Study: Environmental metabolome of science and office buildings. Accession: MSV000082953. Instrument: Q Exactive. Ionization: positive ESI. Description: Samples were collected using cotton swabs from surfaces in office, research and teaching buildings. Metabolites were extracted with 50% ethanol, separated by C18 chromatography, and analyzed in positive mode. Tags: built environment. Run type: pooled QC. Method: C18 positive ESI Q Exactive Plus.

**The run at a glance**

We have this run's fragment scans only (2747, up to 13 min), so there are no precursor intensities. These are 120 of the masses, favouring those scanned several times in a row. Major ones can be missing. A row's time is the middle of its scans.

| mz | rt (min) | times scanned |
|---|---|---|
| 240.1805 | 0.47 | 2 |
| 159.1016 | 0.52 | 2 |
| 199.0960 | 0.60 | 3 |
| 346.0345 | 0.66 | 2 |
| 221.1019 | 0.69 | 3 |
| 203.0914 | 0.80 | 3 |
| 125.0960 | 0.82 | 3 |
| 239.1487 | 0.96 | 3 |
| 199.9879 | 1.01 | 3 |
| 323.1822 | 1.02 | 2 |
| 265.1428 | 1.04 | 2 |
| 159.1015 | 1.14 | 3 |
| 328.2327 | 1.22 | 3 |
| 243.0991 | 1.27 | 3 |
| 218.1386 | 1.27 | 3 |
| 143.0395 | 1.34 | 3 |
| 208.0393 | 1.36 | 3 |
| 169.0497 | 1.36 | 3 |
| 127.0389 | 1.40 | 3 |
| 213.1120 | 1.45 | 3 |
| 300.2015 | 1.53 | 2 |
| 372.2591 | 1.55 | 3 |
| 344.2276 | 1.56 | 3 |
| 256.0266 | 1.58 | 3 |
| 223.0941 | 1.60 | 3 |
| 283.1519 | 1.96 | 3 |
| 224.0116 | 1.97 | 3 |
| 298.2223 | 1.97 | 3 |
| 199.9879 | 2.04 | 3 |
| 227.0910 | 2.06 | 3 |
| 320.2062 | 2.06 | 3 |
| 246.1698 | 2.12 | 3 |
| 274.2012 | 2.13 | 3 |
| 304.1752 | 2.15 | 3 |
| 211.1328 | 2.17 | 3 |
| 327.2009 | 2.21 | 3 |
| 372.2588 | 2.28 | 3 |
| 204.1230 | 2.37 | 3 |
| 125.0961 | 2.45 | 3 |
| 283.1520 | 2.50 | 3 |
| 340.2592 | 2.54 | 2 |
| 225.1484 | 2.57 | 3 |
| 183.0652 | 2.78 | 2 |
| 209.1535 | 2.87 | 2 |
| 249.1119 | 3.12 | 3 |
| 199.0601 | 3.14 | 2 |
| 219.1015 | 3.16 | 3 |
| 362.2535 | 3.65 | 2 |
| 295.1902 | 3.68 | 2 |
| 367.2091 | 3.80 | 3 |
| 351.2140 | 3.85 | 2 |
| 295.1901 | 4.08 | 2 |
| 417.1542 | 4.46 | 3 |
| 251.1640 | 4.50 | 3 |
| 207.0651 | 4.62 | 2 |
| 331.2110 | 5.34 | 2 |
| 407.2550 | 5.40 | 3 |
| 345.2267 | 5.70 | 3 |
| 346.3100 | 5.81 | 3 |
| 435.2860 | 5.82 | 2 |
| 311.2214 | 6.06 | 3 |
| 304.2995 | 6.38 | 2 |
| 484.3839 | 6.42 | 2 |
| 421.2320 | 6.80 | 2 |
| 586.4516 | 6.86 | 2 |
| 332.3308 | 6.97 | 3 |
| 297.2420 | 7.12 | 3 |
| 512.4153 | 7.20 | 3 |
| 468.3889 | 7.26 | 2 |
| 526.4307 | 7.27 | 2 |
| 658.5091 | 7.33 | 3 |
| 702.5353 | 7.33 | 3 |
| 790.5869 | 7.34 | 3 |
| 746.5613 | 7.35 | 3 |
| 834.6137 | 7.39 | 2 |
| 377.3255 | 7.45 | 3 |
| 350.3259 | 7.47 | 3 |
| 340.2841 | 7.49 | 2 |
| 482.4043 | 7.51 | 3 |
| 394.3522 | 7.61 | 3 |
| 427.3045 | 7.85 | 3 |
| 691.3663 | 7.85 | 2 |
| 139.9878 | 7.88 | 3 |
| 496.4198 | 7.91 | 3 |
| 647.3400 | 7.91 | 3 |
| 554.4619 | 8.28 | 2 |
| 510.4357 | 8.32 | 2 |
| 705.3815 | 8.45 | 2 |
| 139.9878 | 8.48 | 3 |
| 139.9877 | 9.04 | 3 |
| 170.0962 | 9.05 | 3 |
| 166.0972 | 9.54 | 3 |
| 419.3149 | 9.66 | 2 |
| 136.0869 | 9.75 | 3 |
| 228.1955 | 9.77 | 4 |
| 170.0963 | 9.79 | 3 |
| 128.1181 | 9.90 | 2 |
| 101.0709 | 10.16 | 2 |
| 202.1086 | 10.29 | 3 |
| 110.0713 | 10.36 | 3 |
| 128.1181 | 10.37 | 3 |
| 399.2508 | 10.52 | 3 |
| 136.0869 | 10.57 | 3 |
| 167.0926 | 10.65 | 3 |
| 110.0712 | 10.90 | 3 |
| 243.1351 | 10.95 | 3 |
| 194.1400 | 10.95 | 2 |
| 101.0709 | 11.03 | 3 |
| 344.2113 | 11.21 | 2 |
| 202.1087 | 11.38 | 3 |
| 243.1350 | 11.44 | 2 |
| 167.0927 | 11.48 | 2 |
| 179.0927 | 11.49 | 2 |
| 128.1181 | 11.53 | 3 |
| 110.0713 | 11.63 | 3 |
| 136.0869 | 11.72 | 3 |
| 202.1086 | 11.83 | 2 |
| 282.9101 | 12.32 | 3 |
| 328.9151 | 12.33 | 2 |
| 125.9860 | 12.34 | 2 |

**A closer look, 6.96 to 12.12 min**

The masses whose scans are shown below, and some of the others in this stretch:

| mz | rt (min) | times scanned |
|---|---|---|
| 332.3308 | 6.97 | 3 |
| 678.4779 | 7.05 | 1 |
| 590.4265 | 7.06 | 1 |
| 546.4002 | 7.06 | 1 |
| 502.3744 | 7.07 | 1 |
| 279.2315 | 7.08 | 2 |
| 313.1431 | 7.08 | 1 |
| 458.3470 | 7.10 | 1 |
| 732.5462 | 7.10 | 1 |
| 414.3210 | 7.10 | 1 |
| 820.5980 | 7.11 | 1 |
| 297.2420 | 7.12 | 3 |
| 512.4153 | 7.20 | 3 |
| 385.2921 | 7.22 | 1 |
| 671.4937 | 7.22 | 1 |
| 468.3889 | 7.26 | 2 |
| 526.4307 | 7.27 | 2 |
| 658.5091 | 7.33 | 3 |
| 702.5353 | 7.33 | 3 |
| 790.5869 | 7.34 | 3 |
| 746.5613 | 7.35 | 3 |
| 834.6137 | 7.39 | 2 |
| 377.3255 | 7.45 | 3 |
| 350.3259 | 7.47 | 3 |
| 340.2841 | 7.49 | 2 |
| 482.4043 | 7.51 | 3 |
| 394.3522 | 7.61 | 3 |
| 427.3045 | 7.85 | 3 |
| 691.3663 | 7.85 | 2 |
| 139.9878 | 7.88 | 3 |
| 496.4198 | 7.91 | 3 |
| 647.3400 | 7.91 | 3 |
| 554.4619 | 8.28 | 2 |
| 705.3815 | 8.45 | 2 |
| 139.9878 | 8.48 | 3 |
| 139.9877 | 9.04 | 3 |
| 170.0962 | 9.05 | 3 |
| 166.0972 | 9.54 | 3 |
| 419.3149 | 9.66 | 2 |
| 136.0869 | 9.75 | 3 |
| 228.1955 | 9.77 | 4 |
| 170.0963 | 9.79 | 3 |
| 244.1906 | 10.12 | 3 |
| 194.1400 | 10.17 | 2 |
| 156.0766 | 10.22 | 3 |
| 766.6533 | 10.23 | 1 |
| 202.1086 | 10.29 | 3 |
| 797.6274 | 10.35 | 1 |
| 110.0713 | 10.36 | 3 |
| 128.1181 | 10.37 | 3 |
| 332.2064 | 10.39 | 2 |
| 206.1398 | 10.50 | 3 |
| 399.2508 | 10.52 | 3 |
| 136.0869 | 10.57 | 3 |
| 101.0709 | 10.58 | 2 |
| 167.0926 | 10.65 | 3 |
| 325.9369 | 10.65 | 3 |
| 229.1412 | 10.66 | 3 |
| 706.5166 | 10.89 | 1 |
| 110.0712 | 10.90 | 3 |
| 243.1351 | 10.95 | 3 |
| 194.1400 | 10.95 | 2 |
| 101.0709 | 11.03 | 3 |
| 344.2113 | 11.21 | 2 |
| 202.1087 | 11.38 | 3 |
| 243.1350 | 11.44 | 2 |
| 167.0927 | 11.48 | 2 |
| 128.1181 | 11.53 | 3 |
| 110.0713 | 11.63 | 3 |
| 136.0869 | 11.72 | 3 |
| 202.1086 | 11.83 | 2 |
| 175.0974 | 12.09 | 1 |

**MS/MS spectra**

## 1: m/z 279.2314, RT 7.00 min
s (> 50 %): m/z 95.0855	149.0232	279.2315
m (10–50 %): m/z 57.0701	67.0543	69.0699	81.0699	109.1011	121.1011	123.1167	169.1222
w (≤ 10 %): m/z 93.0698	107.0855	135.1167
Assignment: Ion formula C18H31O2+; adduct and structure open. Estimated probability 1.00.
Annotated peaks:
  57.0701 C4H9+
  67.0543 C5H7+
  69.0699 C5H9+
  81.0699 C6H9+
  93.0698 C7H9+
  95.0855 C7H11+
  107.0855 C8H11+
  109.1011 C8H13+
  121.1011 C9H13+
  123.1167 C9H15+
  135.1167 C10H15+
  169.1222 C10H17O2+
  279.2315 precursor

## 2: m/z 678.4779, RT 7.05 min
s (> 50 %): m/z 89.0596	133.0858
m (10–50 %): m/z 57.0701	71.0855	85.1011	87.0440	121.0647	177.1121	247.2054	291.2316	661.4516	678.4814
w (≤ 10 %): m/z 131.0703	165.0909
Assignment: Tentatively CCCCCCCCCc1ccc(OCCOCCOCCOCCOCCOCCOCCOCCOCCOCCO)cc1 or a related isomer (C35H64O11, [M+NH4]+). Estimated probability 0.52. Class: Phenol ethers.
Annotated peaks:
  57.0701 C4H9+
  71.0855 C5H11+
  85.1011 C6H13+
  87.0440 C4H7O2+
  89.0596 C4H9O2+
  121.0647 C8H9O+
  131.0703 C6H11O3+
  133.0858 C6H13O3+
  165.0909 C10H13O2+
  177.1121 C8H17O4+
  247.2054 C17H27O+
  291.2316 C19H31O2+
  661.4516 C35H65O11+
  678.4814 precursor
Chance of each structure for C35H64O11 [M+NH4]+:
  CCCCCCCCCc1ccc(OCCOCCOCCOCCOCCOCCOCCOCCOCCOCCO)cc1 (0.18)
  CCCCCCC(C)(C)c1ccc(OCCOCCOCCOCCOCCOCCOCCOCCOCCOCCO)cc1 (0.14)
  CC(C)CC(C)CC(C)c1ccc(OCCOCCOCCOCCOCCOCCOCCOCCOCCOCCO)cc1 (0.06)
  something else (0.62)

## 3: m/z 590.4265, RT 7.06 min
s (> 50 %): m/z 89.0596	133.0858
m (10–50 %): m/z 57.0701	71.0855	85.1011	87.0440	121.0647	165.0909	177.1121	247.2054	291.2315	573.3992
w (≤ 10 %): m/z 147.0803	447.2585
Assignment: Tentatively CCCCCCCCCc1ccc(OCCOCCOCCOCCOCCOCCOCCOCCO)cc1 or a related isomer (C31H56O9, [M+NH4]+). Estimated probability 0.52. Class: Phenol ethers.
Annotated peaks:
  57.0701 C4H9+
  71.0855 C5H11+
  85.1011 C6H13+
  87.0440 C4H7O2+
  121.0647 C8H9O+
  147.0803 C10H11O+
  165.0909 C10H13O2+
  247.2054 C17H27O+
  291.2315 C19H31O2+
  447.2585 C22H39O9+
  573.3992 C31H57O9+
Chance of each structure for C31H56O9 [M+NH4]+:
  CCCCCCCCCc1ccc(OCCOCCOCCOCCOCCOCCOCCOCCO)cc1 (0.30)
  CCCCCCC(C)(C)c1ccc(OCCOCCOCCOCCOCCOCCOCCOCCO)cc1 (0.20)
  something else (0.50)

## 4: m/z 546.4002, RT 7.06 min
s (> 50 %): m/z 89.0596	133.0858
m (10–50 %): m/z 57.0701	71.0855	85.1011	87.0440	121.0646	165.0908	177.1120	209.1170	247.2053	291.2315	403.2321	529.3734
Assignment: Tentatively CCCCCCCCCc1ccc(OCCOCCOCCOCCOCCOCCOCCO)cc1 or a related isomer (C29H52O8, [M+NH4]+). Estimated probability 0.52. Class: Benzene and substituted derivatives.
Annotated peaks:
  57.0701 C4H9+
  71.0855 C5H11+
  85.1011 C6H13+
  87.0440 C4H7O2+
  121.0646 C8H9O+
  165.0908 C10H13O2+
  209.1170 C12H17O3+
  247.2053 C17H27O+
  291.2315 C19H31O2+
  403.2321 C20H35O8+
  529.3734 C29H53O8+
Chance of each structure for C29H52O8 [M+NH4]+:
  CCCCCCCCCc1ccc(OCCOCCOCCOCCOCCOCCOCCO)cc1 (0.22)
  CCCCCCC(C)(C)c1ccc(OCCOCCOCCOCCOCCOCCOCCO)cc1 (0.18)
  something else (0.60)

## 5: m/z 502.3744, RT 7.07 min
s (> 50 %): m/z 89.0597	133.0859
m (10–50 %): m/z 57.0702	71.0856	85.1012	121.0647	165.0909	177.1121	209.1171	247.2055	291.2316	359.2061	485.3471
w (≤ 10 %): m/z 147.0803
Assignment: Ion C27H52NO7+, likely [M+NH4]+ of C27H48O7; structure open. Estimated probability 0.98. Class: Benzene and substituted derivatives.
Annotated peaks:
  57.0702 C4H9+
  71.0856 C5H11+
  85.1012 C6H13+
  121.0647 C8H9O+
  147.0803 C10H11O+
  165.0909 C10H13O2+
  209.1171 C12H17O3+
  247.2055 C17H27O+
  359.2061 C18H31O7+
  485.3471 C27H49O7+
Chance of each structure for C27H48O7 [M+NH4]+:
  CCCCCCC(C)(C)c1ccc(OCCOCCOCCOCCOCCOCCO)cc1 (0.21)
  CCCCCCCCCc1ccc(OCCOCCOCCOCCOCCOCCO)cc1 (0.14)
  something else (0.65)

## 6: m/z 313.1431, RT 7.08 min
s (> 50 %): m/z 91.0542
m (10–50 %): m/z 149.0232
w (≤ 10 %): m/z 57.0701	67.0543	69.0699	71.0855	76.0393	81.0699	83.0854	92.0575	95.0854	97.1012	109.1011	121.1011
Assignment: Tentatively Benzyl butyl phthalate, CCCCOC(=O)c1ccccc1C(=O)OCc1ccccc1 or a related isomer (C19H20O4, [M+H]+). Estimated probability 0.67. Class: Benzene and substituted derivatives.
Annotated peaks:
  57.0701 C4H9+
  81.0699 C6H9+
  91.0542 C7H7+
  95.0854 C7H11+
  149.0232 C8H5O3+

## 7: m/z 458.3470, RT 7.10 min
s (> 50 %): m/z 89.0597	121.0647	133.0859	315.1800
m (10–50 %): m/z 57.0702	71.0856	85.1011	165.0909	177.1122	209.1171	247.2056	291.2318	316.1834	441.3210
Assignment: Ion C25H48NO6+, likely [M+NH4]+ of C25H44O6; structure open. Estimated probability 0.98.
Annotated peaks:
  57.0702 C4H9+
  71.0856 C5H11+
  85.1011 C6H13+
  121.0647 C8H9O+
  165.0909 C10H13O2+
  209.1171 C12H17O3+
  247.2056 C17H27O+
  315.1800 C16H27O6+
  441.3210 C25H45O6+
Chance of each structure for C25H44O6 [M+NH4]+:
  CCCCCCC(C)(C)c1ccc(OCCOCCOCCOCCOCCO)cc1 (0.28)
  CCCCCCCCCc1ccc(OCCOCCOCCOCCOCCO)cc1 (0.14)
  something else (0.58)

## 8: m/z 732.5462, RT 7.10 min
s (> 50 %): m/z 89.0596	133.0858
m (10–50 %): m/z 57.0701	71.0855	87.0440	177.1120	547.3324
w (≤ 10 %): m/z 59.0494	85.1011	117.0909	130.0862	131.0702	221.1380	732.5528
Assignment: Tentatively CCCCCCCCCCCCOCCOCCOCCOCCOCCOCCOCCOCCOCCOCCOCCOCCO or a related isomer (C36H74O13, [M+NH4]+). Estimated probability 0.51. Class: Organooxygen compounds.
Annotated peaks:
  57.0701 C4H9+
  59.0494 C3H7O+
  71.0855 C5H11+
  85.1011 C6H13+
  87.0440 C4H7O2+
  89.0596 C4H9O2+
  131.0702 C6H11O3+
  133.0858 C6H13O3+
  177.1120 C8H17O4+
  221.1380 C10H21O5+
  547.3324 C24H51O13+
  732.5528 precursor

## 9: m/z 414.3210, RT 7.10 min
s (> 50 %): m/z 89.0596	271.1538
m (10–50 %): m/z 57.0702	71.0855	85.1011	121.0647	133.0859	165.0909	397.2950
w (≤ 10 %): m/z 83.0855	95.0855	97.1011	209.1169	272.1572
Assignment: Tentatively nonoxynol 4, CCCCCCCCCc1ccc(OCCOCCOCCOCCO)cc1 or a related isomer (C23H40O5, [M+NH4]+). Estimated probability 0.51.
Annotated peaks:
  57.0702 C4H9+
  71.0855 C5H11+
  83.0855 C6H11+
  85.1011 C6H13+
  95.0855 C7H11+
  97.1011 C7H13+
  121.0647 C8H9O+
  165.0909 C10H13O2+
  209.1169 C12H17O3+
  271.1538 C14H23O5+
  397.2950 C23H41O5+

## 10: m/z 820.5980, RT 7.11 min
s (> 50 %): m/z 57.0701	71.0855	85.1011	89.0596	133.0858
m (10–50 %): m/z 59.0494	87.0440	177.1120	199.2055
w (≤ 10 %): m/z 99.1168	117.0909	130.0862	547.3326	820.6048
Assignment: Ion C40H86NO15+, likely [M+NH4]+ of C40H82O15; structure open. Estimated probability 0.86.
Annotated peaks:
  57.0701 C4H9+
  59.0494 C3H7O+
  71.0855 C5H11+
  85.1011 C6H13+
  87.0440 C4H7O2+
  89.0596 C4H9O2+
  99.1168 C7H15+
  117.0909 C6H13O2+
  133.0858 C6H13O3+
  177.1120 C8H17O4+
  199.2055 C13H27O+
  547.3326 C24H51O13+
  820.6048 precursor

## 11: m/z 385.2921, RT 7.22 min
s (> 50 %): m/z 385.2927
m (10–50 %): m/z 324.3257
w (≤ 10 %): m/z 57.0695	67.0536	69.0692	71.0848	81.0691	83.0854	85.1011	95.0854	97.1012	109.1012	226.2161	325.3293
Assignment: Ion formula C20H42NaO5+; adduct and structure open. Another ion of the same compound would help confirm this.

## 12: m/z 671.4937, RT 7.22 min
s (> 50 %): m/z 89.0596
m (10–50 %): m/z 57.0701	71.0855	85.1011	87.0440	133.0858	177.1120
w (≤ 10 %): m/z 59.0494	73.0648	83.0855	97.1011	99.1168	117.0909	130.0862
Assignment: Tentatively CCCCCCCCCCCCOCCOCCOCCOCCOCCOCCOCCOCCOCCOCCOCCO or a related isomer (C34H70O12, [M+H]+). Estimated probability 0.51. Class: Organooxygen compounds.
Annotated peaks:
  57.0701 C4H9+
  71.0855 C5H11+
  73.0648 C4H9O+
  85.1011 C6H13+
  87.0440 C4H7O2+
  89.0596 C4H9O2+
  97.1011 C7H13+
  117.0909 C6H13O2+
  133.0858 C6H13O3+
  177.1120 C8H17O4+

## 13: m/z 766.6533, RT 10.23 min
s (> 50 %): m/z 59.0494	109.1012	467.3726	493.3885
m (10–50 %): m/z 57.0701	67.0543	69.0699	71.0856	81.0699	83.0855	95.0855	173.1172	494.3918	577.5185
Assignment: Best ion formula, uncertain: C46H88NO7+.
Annotated peaks:
  57.0701 C4H9+
  59.0494 C3H7O+
  67.0543 C5H7+
  69.0699 C5H9+
  71.0856 C5H11+
  81.0699 C6H9+
  83.0855 C6H11+
  95.0855 C7H11+
  109.1012 C8H13+
  173.1172 C9H17O3+
  467.3726 C28H51O5+
  493.3885 C30H53O5+
  577.5185 C37H69O4+

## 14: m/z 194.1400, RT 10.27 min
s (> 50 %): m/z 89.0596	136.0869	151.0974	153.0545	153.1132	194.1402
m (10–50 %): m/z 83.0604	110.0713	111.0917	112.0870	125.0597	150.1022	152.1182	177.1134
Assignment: Best ion formula, uncertain: C9H16N5+. Estimated probability 0.88.
Annotated peaks:
  83.0604 C4H7N2+
  110.0713 C5H8N3+
  111.0917 C6H11N2+
  112.0870 C5H10N3+
  136.0869 C7H10N3+
  150.1022 C8H12N3+
  151.0974 C7H11N4+
  152.1182 C8H14N3+
  153.1132 C7H13N4+
  194.1402 precursor

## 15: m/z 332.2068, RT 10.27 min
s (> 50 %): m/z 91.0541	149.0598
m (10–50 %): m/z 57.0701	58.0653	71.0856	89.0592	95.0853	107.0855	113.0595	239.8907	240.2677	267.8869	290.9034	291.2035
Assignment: Best ion formula, uncertain: C16H30NO6+. The call may need more than this one scan. Estimated probability 0.74.
Annotated peaks:
  57.0701 C4H9+
  58.0653 C3H8N+
  71.0856 C5H11+
  89.0592 C4H9O2+
  91.0541 C7H7+
  95.0853 C7H11+
  107.0855 C8H11+
  113.0595 C6H9O2+
  149.0598 C9H9O2+

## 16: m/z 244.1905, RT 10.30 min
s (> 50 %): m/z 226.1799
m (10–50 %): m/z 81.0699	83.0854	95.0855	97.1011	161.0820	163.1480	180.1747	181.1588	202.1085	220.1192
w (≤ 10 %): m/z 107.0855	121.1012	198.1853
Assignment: Ion C13H26NO3+, likely [M+H]+ of C13H25NO3; structure open. Estimated probability 0.89.
Annotated peaks:
  81.0699 C6H9+
  83.0854 C6H11+
  95.0855 C7H11+
  97.1011 C7H13+
  107.0855 C8H11+
  121.1012 C9H13+
  163.1480 C12H19+
  180.1747 C12H22N+
  181.1588 C12H21O+
  198.1853 C12H24NO+
  226.1799 C13H24NO2+
Chance of each structure for C13H25NO3 [M+H]+:
  13-amino-13-oxotridecanoic acid, NC(=O)CCCCCCCCCCCC(=O)O (in silico) (0.13)
  12-formamidododecanoic acid, O=CNCCCCCCCCCCCC(=O)O (0.03)
  something else (0.84)

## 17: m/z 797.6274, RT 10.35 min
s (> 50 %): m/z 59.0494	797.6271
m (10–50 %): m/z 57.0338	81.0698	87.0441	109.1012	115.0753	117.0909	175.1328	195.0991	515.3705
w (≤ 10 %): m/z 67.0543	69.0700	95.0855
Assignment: Best ion formula, uncertain: C48H86NaO7+.
Annotated peaks:
  57.0338 C3H5O+
  59.0494 C3H7O+
  67.0543 C5H7+
  69.0700 C5H9+
  81.0698 C6H9+
  87.0441 C4H7O2+
  95.0855 C7H11+
  109.1012 C8H13+
  115.0753 C6H11O2+
  117.0909 C6H13O2+
  175.1328 C9H19O3+
  195.0991 C9H16NaO3+
  515.3705 C30H52NaO5+
  797.6271 precursor

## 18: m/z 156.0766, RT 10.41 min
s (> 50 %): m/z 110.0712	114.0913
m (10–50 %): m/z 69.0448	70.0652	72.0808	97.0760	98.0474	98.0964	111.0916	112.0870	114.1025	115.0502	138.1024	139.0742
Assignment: [M+H]+ of C6H9N3O2; best candidate, uncertain: histidine, NC(Cc1c[nH]cn1)C(=O)O. Estimated probability 0.56.
Annotated peaks:
  69.0448 C3H5N2+
  70.0652 C4H8N+
  72.0808 C4H10N+
  97.0760 C5H9N2+
  110.0712 C5H8N3+
  112.0870 C5H10N3+
  115.0502 C4H7N2O2+
  139.0742 C6H9N3O+•
Chance of each structure for C6H9N3O2 [M+H]+:
  histidine, NC(Cc1c[nH]cn1)C(=O)O (0.56)
  something else (0.44)

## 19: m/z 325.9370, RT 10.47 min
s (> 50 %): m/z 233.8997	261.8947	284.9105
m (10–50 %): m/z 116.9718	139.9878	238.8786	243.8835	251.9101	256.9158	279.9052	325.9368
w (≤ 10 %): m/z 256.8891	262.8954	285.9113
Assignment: Reads as inorganic or metal-containing ion. Estimated probability 0.80.

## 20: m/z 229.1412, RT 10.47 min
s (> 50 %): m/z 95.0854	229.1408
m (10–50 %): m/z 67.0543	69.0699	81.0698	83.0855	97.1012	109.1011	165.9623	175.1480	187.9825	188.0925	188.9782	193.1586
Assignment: Unknown.

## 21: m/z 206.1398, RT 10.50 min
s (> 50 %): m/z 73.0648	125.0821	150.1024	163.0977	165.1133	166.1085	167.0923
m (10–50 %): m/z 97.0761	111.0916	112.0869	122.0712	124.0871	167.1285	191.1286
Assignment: Ion formula C10H16N5+; adduct and structure open. This scan alone may not settle the call. Estimated probability 0.95.
Annotated peaks:
  97.0761 C5H9N2+
  111.0916 C6H11N2+
  112.0869 C5H10N3+
  122.0712 C6H8N3+
  124.0871 C6H10N3+
  125.0821 C5H9N4+
  150.1024 C8H12N3+
  163.0977 C8H11N4+
  165.1133 C8H13N4+
  166.1085 C7H12N5+
  167.1285 C8H15N4+

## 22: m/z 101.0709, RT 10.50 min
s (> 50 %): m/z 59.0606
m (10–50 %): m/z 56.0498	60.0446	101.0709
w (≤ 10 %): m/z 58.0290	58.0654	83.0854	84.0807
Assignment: Ion C4H9N2O+, likely [M+H]+ of C4H8N2O; structure open. Estimated probability 0.81.
Annotated peaks:
  56.0498 C3H6N+
  58.0654 C3H8N+
  59.0606 C2H7N2+
  60.0446 C2H6NO+
  101.0709 precursor

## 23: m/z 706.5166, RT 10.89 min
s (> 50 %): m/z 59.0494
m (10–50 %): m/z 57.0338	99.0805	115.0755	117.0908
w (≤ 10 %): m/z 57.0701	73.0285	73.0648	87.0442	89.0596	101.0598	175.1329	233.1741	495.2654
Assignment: Candidate ion formulas, none certain: C41H73NO6P+ 0.67. If C41H73NO6P+: assigned ions: 175.1329 C9H19O3+, 117.0908 C6H13O2+, 115.0755 C6H11O2+, 101.0598 C5H9O2+, 99.0805 C6H11O+, 87.0442 C4H7O2+, 73.0648 C4H9O+, 73.0285 C3H5O2+, 59.0494 C3H7O+, 57.0701 C4H9+, 57.0338 C3H5O+.

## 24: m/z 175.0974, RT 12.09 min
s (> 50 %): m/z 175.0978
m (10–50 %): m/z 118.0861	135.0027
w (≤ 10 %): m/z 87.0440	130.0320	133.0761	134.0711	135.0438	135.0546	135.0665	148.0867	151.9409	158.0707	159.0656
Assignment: Best ion formula, uncertain: C9H11N4+.

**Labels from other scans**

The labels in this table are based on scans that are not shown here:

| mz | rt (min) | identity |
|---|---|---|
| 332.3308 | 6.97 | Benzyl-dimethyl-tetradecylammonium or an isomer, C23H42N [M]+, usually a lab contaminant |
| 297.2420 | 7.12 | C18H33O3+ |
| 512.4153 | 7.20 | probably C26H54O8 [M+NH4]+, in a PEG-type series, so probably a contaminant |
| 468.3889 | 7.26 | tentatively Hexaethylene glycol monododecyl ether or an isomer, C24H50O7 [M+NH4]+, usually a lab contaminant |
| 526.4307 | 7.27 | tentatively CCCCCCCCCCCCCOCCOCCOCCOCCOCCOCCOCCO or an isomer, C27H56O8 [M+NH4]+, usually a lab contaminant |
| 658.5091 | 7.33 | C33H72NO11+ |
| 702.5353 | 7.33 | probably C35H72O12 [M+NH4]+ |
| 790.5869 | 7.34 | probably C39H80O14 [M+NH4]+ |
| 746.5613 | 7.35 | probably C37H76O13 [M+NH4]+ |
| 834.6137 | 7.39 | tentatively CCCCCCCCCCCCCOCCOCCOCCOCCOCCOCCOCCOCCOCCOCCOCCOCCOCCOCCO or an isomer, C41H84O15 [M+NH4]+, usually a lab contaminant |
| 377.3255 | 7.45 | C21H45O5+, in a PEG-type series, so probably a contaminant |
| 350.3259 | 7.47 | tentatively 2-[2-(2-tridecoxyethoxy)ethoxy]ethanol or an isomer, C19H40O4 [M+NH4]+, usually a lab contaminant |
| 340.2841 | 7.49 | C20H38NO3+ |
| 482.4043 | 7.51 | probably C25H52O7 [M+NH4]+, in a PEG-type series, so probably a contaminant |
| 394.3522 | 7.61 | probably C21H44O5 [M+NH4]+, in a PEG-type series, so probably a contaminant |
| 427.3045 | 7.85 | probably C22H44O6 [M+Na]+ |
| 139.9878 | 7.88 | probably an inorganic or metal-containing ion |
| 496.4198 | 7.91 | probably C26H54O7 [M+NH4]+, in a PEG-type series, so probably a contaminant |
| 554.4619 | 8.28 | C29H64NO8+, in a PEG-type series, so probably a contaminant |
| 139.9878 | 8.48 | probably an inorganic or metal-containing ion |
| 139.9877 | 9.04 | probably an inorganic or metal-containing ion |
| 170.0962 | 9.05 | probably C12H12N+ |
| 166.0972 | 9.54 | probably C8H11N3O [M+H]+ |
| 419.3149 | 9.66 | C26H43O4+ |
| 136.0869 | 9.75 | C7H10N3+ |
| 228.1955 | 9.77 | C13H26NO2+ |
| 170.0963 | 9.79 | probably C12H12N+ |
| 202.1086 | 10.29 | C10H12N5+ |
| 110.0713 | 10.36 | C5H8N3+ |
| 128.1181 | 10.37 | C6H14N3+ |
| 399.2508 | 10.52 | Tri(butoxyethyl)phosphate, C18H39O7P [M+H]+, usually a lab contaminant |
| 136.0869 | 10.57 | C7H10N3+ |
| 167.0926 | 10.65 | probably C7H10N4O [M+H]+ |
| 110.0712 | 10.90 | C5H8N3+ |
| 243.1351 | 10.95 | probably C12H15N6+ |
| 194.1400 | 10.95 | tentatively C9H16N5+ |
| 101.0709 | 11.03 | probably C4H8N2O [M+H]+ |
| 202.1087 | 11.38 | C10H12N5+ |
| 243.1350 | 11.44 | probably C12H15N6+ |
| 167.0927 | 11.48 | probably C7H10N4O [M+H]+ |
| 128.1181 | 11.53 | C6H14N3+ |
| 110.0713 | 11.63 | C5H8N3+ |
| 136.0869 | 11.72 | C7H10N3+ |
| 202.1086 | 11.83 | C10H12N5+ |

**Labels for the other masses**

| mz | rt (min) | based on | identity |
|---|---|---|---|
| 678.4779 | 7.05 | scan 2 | tentatively CCCCCCCCCc1ccc(OCCOCCOCCOCCOCCOCCOCCOCCOCCOCCO)cc1 or an isomer, C35H64O11 [M+NH4]+, usually a lab contaminant |
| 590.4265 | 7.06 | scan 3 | tentatively CCCCCCCCCc1ccc(OCCOCCOCCOCCOCCOCCOCCOCCO)cc1 or an isomer, C31H56O9 [M+NH4]+, usually a lab contaminant |
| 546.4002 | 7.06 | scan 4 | tentatively CCCCCCCCCc1ccc(OCCOCCOCCOCCOCCOCCOCCO)cc1 or an isomer, C29H52O8 [M+NH4]+, usually a lab contaminant |
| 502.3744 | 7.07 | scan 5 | probably C27H48O7 [M+NH4]+, in a PEG-type series, so probably a contaminant |
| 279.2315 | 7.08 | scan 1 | C18H31O2+ |
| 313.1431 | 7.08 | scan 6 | tentatively Benzyl butyl phthalate or an isomer, C19H20O4 [M+H]+, usually a lab contaminant |
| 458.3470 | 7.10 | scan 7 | probably C25H44O6 [M+NH4]+, in a PEG-type series, so probably a contaminant |
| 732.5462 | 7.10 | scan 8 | tentatively CCCCCCCCCCCCOCCOCCOCCOCCOCCOCCOCCOCCOCCOCCOCCOCCO or an isomer, C36H74O13 [M+NH4]+, usually a lab contaminant |
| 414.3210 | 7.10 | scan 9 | tentatively nonoxynol 4 or an isomer, C23H40O5 [M+NH4]+, usually a lab contaminant |
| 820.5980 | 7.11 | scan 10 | probably C40H82O15 [M+NH4]+ |
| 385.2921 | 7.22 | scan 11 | probably C20H42NaO5+ |
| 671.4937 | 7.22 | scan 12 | tentatively CCCCCCCCCCCCOCCOCCOCCOCCOCCOCCOCCOCCOCCOCCOCCO or an isomer, C34H70O12 [M+H]+, usually a lab contaminant |
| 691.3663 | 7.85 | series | probably an ethoxylated polymer, in a series 44.026 Da apart in neutral mass |
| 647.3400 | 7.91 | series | probably an ethoxylated polymer, in a series 44.026 Da apart in neutral mass |
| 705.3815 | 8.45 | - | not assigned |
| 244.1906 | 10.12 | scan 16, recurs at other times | probably C13H25NO3 [M+H]+ (perhaps background, or a peak's tail) |
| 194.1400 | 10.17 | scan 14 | tentatively C9H16N5+ |
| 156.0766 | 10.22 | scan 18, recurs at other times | tentatively histidine, C6H9N3O2 [M+H]+ (perhaps background, or a peak's tail) |
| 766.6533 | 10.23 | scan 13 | tentatively C46H88NO7+ |
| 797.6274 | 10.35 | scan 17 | tentatively C48H86NaO7+ |
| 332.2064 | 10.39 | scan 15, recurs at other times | tentatively C16H30NO6+ (perhaps background, or a peak's tail) |
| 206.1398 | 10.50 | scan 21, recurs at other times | probably C10H16N5+ (perhaps background, or a peak's tail) |
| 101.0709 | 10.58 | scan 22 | probably C4H8N2O [M+H]+ |
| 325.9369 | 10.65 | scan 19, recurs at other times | probably an inorganic or metal-containing ion (perhaps background, or a peak's tail) |
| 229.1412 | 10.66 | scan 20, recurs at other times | not assigned (perhaps background, or a peak's tail) |
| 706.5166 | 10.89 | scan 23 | not assigned |
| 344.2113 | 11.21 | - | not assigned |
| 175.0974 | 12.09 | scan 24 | tentatively C9H11N4+ |